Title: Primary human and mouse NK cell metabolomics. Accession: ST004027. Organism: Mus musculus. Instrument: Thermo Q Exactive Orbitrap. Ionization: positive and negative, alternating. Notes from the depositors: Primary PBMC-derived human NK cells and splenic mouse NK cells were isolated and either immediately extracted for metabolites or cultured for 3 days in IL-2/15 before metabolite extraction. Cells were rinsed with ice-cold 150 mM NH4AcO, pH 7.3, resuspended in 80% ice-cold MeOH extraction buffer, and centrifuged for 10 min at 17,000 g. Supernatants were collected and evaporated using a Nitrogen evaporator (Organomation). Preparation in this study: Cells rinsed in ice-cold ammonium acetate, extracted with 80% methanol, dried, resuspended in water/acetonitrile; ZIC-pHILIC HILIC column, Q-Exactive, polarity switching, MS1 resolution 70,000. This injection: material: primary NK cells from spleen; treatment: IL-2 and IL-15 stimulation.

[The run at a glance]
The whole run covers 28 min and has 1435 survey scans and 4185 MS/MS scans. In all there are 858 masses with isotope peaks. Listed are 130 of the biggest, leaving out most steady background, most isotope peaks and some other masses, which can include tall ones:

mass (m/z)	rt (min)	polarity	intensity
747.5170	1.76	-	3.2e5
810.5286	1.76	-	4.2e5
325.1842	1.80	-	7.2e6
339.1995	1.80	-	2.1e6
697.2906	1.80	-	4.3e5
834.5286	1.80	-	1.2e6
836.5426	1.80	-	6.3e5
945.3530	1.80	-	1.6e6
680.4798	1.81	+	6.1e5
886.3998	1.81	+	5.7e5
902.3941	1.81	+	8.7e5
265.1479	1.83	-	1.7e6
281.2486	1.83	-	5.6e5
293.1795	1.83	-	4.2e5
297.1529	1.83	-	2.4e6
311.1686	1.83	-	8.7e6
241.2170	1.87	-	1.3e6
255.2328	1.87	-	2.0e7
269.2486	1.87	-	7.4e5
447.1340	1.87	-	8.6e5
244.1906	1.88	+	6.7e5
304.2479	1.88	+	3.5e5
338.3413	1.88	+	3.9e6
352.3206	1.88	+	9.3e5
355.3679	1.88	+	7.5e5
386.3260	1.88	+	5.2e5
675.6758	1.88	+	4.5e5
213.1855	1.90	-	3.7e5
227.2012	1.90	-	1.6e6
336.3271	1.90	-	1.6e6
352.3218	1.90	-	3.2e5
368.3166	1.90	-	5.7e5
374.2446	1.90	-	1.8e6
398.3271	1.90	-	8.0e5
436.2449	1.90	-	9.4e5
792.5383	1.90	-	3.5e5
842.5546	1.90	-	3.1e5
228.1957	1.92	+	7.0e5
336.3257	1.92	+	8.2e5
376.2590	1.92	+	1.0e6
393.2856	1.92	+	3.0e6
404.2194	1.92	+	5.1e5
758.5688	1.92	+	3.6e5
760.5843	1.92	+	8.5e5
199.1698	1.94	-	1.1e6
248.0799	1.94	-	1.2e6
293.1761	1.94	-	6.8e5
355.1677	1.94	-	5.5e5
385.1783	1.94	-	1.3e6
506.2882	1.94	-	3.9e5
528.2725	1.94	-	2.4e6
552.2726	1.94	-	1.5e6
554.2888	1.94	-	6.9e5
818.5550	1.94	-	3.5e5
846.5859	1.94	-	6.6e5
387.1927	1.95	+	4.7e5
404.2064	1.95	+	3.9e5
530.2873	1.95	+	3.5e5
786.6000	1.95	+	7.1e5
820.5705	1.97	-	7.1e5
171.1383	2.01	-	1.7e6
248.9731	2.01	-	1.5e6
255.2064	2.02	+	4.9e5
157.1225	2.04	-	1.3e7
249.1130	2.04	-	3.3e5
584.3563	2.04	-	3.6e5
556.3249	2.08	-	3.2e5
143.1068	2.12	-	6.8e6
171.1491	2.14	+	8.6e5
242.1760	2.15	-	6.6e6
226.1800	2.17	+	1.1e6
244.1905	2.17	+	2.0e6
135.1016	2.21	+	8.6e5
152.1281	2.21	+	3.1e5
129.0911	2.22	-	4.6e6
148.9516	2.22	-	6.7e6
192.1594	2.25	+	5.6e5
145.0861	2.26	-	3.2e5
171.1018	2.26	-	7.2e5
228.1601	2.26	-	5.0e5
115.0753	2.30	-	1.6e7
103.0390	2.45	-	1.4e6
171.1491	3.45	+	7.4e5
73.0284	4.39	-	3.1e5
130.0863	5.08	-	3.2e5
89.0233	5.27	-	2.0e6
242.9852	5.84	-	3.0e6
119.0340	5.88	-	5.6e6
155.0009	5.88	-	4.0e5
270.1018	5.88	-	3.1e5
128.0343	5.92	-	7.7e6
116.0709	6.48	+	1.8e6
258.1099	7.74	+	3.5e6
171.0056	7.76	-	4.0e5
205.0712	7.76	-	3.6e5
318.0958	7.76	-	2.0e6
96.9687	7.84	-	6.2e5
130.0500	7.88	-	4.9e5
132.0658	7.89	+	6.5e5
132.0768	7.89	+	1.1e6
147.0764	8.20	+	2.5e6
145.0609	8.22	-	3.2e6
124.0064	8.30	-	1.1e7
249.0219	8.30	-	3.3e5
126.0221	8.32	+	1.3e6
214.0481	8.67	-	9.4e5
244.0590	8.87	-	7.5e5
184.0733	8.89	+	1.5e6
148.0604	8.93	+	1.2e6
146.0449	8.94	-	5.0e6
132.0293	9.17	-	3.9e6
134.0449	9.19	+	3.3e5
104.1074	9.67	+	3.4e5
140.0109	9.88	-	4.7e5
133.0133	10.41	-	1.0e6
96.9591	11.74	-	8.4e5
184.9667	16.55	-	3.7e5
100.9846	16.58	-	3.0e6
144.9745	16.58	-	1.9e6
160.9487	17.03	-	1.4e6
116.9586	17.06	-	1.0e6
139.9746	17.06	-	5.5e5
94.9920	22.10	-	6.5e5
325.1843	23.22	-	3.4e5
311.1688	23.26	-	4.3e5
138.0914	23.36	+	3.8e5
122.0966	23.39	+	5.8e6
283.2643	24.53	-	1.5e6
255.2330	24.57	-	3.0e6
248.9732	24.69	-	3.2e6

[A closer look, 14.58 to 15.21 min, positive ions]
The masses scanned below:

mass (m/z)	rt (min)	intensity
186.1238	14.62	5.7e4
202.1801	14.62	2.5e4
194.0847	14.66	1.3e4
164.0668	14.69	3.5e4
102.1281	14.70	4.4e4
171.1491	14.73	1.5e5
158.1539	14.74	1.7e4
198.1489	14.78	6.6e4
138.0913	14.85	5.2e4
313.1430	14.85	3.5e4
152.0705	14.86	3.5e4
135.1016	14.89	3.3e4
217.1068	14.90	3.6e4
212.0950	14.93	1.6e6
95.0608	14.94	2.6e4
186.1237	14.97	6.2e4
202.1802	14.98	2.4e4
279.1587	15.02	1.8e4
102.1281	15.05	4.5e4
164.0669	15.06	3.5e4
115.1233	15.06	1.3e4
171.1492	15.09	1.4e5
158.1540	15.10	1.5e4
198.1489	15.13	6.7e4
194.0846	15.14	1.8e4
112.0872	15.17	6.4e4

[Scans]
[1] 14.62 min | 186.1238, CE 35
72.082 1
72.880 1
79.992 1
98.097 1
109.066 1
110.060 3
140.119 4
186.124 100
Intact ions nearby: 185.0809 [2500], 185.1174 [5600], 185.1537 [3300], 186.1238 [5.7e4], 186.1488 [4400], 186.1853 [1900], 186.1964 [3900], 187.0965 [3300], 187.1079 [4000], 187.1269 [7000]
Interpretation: Precursor loses CH2O2 to 140.119. Ion C8H16N3O2+, likely [M+H]+ of C8H15N3O2; structure open. (p = 0.71). Class: Carboxylic acids and derivatives.
Candidates for C8H15N3O2 [M+H]+, with the chance of each:
  CC(C)C(NC1=NCCN1)C(=O)O (in silico), p=0.14
  2-(2-amino-5,6-dihydro-4H-pyrimidin-1-yl)butanoic acid, CCC(C(=O)O)N1CCCN=C1N, p=0.03
  something else, p=0.83

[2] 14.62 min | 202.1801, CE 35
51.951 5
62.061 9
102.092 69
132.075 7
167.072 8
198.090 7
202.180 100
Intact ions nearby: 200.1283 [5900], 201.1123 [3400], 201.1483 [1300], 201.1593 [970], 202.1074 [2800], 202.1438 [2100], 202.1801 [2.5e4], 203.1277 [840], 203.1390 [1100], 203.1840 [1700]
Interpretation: Likely 4-Hydroxy-1-(2-hydroxyethyl)-2,2,6,6-tetramethylpiperidine, CC1(C)CC(O)CC(C)(C)N1CCO (C11H23NO2, [M+H]+). (p = 0.82).
Candidates for C11H23NO2 [M+H]+, with the chance of each:
  4-Hydroxy-1-(2-hydroxyethyl)-2,2,6,6-tetramethylpiperidine, CC1(C)CC(O)CC(C)(C)N1CCO, p=0.82
  something else, p=0.18

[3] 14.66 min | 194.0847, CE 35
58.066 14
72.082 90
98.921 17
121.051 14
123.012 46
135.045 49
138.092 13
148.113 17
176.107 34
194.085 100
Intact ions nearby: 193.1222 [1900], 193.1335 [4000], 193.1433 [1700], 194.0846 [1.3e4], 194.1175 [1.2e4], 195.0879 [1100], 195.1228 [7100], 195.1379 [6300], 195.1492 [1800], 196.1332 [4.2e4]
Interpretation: Ion C7H16NO3S+, likely [M+H-H2O]+ of C7H17NO4S; structure open. This scan alone may not settle the call. (p = 0.71).
Candidates for C7H17NO4S [M+H-H2O]+, with the chance of each:
  3-[2-hydroxypropyl(methyl)amino]propane-1-sulfonic acid, CC(O)CN(C)CCCS(=O)(=O)O, p=0.32
  something else, p=0.68

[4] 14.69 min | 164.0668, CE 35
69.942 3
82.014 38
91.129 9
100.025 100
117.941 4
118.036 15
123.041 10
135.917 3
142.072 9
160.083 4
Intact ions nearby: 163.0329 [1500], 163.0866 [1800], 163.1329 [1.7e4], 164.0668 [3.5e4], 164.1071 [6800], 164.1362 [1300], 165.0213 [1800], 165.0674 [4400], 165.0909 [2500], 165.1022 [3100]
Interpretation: Likely magnesium adduct ion: MgC6H10N3O+. (p = 0.56)

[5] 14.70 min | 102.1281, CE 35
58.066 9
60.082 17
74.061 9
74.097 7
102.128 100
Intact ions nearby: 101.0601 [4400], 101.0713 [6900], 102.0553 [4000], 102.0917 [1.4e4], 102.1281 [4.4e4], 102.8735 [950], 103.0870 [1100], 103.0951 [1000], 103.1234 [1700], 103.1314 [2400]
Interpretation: Ion formula C6H16N+; adduct and structure open. (p = 1.00) Class: Organonitrogen compounds.

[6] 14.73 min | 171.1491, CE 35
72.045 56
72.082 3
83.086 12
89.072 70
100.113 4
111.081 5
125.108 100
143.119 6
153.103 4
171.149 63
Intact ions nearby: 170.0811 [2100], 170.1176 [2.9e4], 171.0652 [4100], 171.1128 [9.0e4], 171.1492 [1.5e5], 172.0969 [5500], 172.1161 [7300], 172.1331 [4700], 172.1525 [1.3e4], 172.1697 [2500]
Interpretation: Precursor loses C2H6O to 125.108. Ion C9H19N2O+, likely [M+H]+ of C9H18N2O; structure open. (p = 0.84)

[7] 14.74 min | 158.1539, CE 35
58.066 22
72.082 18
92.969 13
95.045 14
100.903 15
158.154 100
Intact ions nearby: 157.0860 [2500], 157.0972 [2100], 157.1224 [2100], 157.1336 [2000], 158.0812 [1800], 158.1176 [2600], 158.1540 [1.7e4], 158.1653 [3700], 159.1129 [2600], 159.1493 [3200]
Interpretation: Ion formula C9H20NO+; adduct and structure open.

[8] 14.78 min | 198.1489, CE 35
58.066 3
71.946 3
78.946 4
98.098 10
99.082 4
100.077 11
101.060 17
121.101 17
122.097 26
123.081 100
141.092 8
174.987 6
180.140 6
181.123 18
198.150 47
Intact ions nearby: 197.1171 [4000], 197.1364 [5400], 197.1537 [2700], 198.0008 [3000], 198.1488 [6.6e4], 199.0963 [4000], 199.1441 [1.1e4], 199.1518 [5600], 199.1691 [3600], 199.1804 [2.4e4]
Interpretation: Ion formula C11H20NO2+; adduct and structure open. (p = 1.00)

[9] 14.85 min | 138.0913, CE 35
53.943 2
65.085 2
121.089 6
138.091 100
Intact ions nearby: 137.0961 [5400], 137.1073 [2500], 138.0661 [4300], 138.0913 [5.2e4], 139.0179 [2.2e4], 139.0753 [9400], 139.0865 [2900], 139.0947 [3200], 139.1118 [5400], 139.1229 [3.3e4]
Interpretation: Best ion formula, uncertain: C8H12NO+. (p = 0.78)

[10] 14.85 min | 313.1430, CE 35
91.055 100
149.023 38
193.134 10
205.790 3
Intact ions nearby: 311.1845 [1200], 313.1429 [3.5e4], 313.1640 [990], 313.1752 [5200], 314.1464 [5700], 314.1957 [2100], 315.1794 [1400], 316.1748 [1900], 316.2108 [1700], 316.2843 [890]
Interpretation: Likely Benzyl butyl phthalate, CCCCOC(=O)c1ccccc1C(=O)OCc1ccccc1 or a close isomer (C19H20O4, [M+H]+). (p = 0.86) Class: Benzene and substituted derivatives.

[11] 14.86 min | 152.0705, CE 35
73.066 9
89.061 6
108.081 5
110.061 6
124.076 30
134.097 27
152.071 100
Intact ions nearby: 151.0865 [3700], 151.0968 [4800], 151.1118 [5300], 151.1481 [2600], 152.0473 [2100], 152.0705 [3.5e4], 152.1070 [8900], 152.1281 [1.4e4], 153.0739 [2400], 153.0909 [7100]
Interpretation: Precursor loses CO to 124.076, C2H2O to 110.061, CO2 to 108.081. Ion formula C8H10NO2+; adduct and structure open.

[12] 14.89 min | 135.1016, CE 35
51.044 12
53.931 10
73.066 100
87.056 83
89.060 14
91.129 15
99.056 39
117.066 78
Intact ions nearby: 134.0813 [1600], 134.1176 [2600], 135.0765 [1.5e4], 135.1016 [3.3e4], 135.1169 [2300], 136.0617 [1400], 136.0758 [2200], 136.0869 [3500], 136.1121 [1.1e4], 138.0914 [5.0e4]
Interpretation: Precursor loses C2H6O to 89.060. [M+H]+ of C6H14O3; a weak lead is 2-(2-Ethoxyethoxy)ethanol, CCOCCOCCO or something close to it. Much of the strong signal is not assigned to this ion.

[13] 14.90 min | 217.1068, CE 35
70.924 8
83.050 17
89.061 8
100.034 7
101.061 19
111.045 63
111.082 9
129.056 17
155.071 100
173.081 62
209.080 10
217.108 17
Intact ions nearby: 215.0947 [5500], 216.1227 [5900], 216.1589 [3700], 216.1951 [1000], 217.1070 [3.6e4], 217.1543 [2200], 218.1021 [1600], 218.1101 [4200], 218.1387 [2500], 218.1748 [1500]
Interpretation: [M+H]+ of C10H16O5; a weak lead is Lactone G (AA-DEG), O=C1CCCCC(=O)OCCOCCO1 or something close to it. (p = 0.61).
Candidates for C10H16O5 [M+H]+, with the chance of each:
  Lactone G (AA-DEG), O=C1CCCCC(=O)OCCOCCO1, p=0.30
  something else, p=0.70

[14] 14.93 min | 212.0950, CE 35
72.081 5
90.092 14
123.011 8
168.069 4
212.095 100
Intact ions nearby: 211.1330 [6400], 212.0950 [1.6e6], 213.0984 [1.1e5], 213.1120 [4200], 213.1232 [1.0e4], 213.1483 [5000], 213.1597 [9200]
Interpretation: Ion formula C7H18NO4S+; adduct and structure open. (p = 1.00) Class: Organic sulfonic acids and derivatives.

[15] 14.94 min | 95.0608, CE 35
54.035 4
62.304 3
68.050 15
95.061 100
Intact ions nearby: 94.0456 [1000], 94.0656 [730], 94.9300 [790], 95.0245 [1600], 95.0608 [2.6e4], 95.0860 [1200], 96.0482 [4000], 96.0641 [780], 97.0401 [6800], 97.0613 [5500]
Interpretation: Precursor loses HCN to 68.050. Ion formula C5H7N2+; adduct and structure open. (p = 1.00)

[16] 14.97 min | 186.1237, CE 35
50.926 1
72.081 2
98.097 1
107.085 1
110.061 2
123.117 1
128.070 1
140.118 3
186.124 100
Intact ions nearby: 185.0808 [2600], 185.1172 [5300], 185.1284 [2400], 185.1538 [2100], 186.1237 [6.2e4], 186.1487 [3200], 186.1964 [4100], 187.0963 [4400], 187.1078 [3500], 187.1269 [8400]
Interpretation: Ion formula C8H16N3O2+; adduct and structure open. (p = 0.93). Class: Carboxylic acids and derivatives.
Candidates for C8H15N3O2 [M+H]+, with the chance of each:
  CC(C)C(NC1=NCCN1)C(=O)O (in silico), p=0.14
  2-(2-amino-5,6-dihydro-4H-pyrimidin-1-yl)butanoic acid, CCC(C(=O)O)N1CCCN=C1N, p=0.03
  something else, p=0.83

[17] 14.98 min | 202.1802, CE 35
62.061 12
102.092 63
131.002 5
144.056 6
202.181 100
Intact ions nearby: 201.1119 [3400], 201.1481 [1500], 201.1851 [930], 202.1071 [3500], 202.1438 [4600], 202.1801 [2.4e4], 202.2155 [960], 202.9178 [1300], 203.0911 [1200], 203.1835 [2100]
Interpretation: Likely 4-Hydroxy-1-(2-hydroxyethyl)-2,2,6,6-tetramethylpiperidine, CC1(C)CC(O)CC(C)(C)N1CCO (C11H23NO2, [M+H]+). (p = 0.81).
Candidates for C11H23NO2 [M+H]+, with the chance of each:
  4-Hydroxy-1-(2-hydroxyethyl)-2,2,6,6-tetramethylpiperidine, CC1(C)CC(O)CC(C)(C)N1CCO, p=0.81
  something else, p=0.19

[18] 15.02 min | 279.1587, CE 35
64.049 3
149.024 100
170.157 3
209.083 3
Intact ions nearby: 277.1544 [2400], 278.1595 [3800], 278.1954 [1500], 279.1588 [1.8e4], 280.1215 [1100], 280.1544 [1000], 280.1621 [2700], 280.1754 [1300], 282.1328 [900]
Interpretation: Ion formula C16H23O4+; adduct and structure open. (p = 0.92) Class: Benzene and substituted derivatives.

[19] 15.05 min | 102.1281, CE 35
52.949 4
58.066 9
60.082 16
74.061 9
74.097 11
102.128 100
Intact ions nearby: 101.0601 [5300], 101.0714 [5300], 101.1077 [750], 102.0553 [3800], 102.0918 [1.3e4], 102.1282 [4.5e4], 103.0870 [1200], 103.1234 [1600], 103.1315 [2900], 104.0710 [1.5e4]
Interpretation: Ion formula C6H16N+; adduct and structure open. (p = 1.00) Class: Organonitrogen compounds.

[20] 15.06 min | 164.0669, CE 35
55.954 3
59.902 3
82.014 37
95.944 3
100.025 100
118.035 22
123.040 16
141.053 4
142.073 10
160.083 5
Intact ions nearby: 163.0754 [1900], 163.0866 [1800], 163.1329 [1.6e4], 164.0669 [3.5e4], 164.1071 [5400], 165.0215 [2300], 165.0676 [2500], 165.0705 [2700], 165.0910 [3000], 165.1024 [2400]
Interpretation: Likely magnesium adduct ion: MgC6H10N3O+. (p = 0.56)

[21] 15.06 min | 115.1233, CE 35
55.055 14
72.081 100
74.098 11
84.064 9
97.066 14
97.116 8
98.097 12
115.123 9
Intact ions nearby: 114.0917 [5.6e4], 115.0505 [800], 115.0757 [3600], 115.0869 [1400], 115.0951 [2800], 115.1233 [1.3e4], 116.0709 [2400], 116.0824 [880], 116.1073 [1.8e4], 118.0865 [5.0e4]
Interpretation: Precursor loses NH3 to 98.097. Ion C6H15N2+, likely [M+H]+ of C6H14N2; structure open. (p = 0.71)

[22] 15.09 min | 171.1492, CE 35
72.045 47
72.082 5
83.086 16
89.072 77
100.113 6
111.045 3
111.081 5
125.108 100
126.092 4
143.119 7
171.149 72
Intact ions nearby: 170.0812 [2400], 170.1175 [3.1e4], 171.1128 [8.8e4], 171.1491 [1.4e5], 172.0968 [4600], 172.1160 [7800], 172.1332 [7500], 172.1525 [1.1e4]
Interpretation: Precursor loses C2H6O to 125.108. Ion C9H19N2O+, likely [M+H]+ of C9H18N2O; structure open. (p = 0.84)

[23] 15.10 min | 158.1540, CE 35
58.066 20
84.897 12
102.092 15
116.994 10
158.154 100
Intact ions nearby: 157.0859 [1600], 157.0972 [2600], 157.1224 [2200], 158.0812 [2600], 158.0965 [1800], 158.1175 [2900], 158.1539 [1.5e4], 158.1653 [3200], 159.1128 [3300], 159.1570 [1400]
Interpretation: Ion formula C9H20NO+; adduct and structure open. (p = 0.98).
Candidates for C9H19NO [M+H]+, with the chance of each:
  2,2,6,6-Tetramethyl-4-piperidinol, CC1(C)CC(O)CC(C)(C)N1, p=0.28
  2-ethyl-4,4,6-trimethyl-1,3-oxazinane, CCC1NC(C)(C)CC(C)O1, p=0.03
  something else, p=0.69

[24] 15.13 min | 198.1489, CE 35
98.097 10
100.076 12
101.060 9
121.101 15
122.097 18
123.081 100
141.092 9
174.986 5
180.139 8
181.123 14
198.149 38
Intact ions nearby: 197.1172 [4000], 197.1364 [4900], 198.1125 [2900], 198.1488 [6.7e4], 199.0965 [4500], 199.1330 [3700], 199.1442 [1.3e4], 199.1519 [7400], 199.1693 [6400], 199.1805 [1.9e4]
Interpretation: Ion formula C11H20NO2+; adduct and structure open. (p = 1.00)

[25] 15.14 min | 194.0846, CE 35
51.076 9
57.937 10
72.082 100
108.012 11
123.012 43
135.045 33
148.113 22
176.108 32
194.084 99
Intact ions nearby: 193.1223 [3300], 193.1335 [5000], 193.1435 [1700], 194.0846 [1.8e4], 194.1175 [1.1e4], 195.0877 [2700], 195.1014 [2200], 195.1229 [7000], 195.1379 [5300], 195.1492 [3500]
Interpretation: Ion C7H16NO3S+, likely [M+H-H2O]+ of C7H17NO4S; structure open. This scan alone may not settle the call. (p = 0.71).
Candidates for C7H17NO4S [M+H-H2O]+, with the chance of each:
  3-[2-hydroxypropyl(methyl)amino]propane-1-sulfonic acid, CC(O)CN(C)CCCS(=O)(=O)O, p=0.32
  something else, p=0.68

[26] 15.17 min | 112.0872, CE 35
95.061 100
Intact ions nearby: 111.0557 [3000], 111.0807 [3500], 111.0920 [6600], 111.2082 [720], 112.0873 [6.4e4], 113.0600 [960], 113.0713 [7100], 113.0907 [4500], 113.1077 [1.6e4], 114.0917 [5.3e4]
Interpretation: Precursor loses NH3 to 95.061. Ion C5H10N3+, likely [M+H]+ of C5H9N3; structure open. (p = 0.89)

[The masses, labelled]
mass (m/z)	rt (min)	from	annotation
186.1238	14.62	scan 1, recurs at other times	probably C8H15N3O2 [M+H]+ (perhaps background, or a peak's tail)
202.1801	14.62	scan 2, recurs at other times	likely 4-Hydroxy-1-(2-hydroxyethyl)-2,2,6,6-tetramethylpiperidine, C11H23NO2 [M+H]+, usually a lab contaminant (perhaps background, or a peak's tail)
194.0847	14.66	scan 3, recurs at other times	probably C7H17NO4S [M+H-H2O]+ (perhaps background, or a peak's tail)
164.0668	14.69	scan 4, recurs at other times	probably a magnesium adduct ion (perhaps background, or a peak's tail)
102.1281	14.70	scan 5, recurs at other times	C6H16N+ (perhaps background, or a peak's tail)
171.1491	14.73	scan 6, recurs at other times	probably C9H18N2O [M+H]+ (perhaps background, or a peak's tail)
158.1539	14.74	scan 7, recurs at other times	probably C9H20NO+ (perhaps background, or a peak's tail)
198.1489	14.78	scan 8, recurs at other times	C11H20NO2+ (perhaps background, or a peak's tail)
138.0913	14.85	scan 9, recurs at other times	tentatively C8H12NO+ (perhaps background, or a peak's tail)
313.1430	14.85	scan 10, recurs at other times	likely Benzyl butyl phthalate or an isomer, C19H20O4 [M+H]+, usually a lab contaminant (perhaps background, or a peak's tail)
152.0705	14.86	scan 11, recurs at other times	probably C8H10NO2+ (perhaps background, or a peak's tail)
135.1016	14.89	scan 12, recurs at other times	tentatively 2-(2-Ethoxyethoxy)ethanol or an isomer, C6H14O3 [M+H]+ (the spectrum may be mixed), usually a lab contaminant (perhaps background, or a peak's tail)
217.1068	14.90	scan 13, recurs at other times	tentatively Lactone G (AA-DEG) or an isomer, C10H16O5 [M+H]+, usually a lab contaminant (perhaps background, or a peak's tail)
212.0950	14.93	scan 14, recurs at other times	C7H18NO4S+ (perhaps background, or a peak's tail)
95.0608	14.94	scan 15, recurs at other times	C5H7N2+ (perhaps background, or a peak's tail)
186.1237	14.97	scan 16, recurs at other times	C8H16N3O2+ (perhaps background, or a peak's tail)
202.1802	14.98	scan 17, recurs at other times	likely 4-Hydroxy-1-(2-hydroxyethyl)-2,2,6,6-tetramethylpiperidine, C11H23NO2 [M+H]+, usually a lab contaminant (perhaps background, or a peak's tail)
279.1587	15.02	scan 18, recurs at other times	C16H23O4+ (perhaps background, or a peak's tail)
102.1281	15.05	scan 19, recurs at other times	C6H16N+ (perhaps background, or a peak's tail)
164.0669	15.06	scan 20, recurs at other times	probably a magnesium adduct ion (perhaps background, or a peak's tail)
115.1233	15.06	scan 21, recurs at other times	probably C6H14N2 [M+H]+ (perhaps background, or a peak's tail)
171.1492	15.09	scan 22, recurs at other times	probably C9H18N2O [M+H]+ (perhaps background, or a peak's tail)
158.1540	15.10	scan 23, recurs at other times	C9H20NO+ (perhaps background, or a peak's tail)
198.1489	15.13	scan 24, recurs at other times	C11H20NO2+ (perhaps background, or a peak's tail)
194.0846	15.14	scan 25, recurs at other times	probably C7H17NO4S [M+H-H2O]+ (perhaps background, or a peak's tail)
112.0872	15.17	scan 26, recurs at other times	probably C5H9N3 [M+H]+ (perhaps background, or a peak's tail)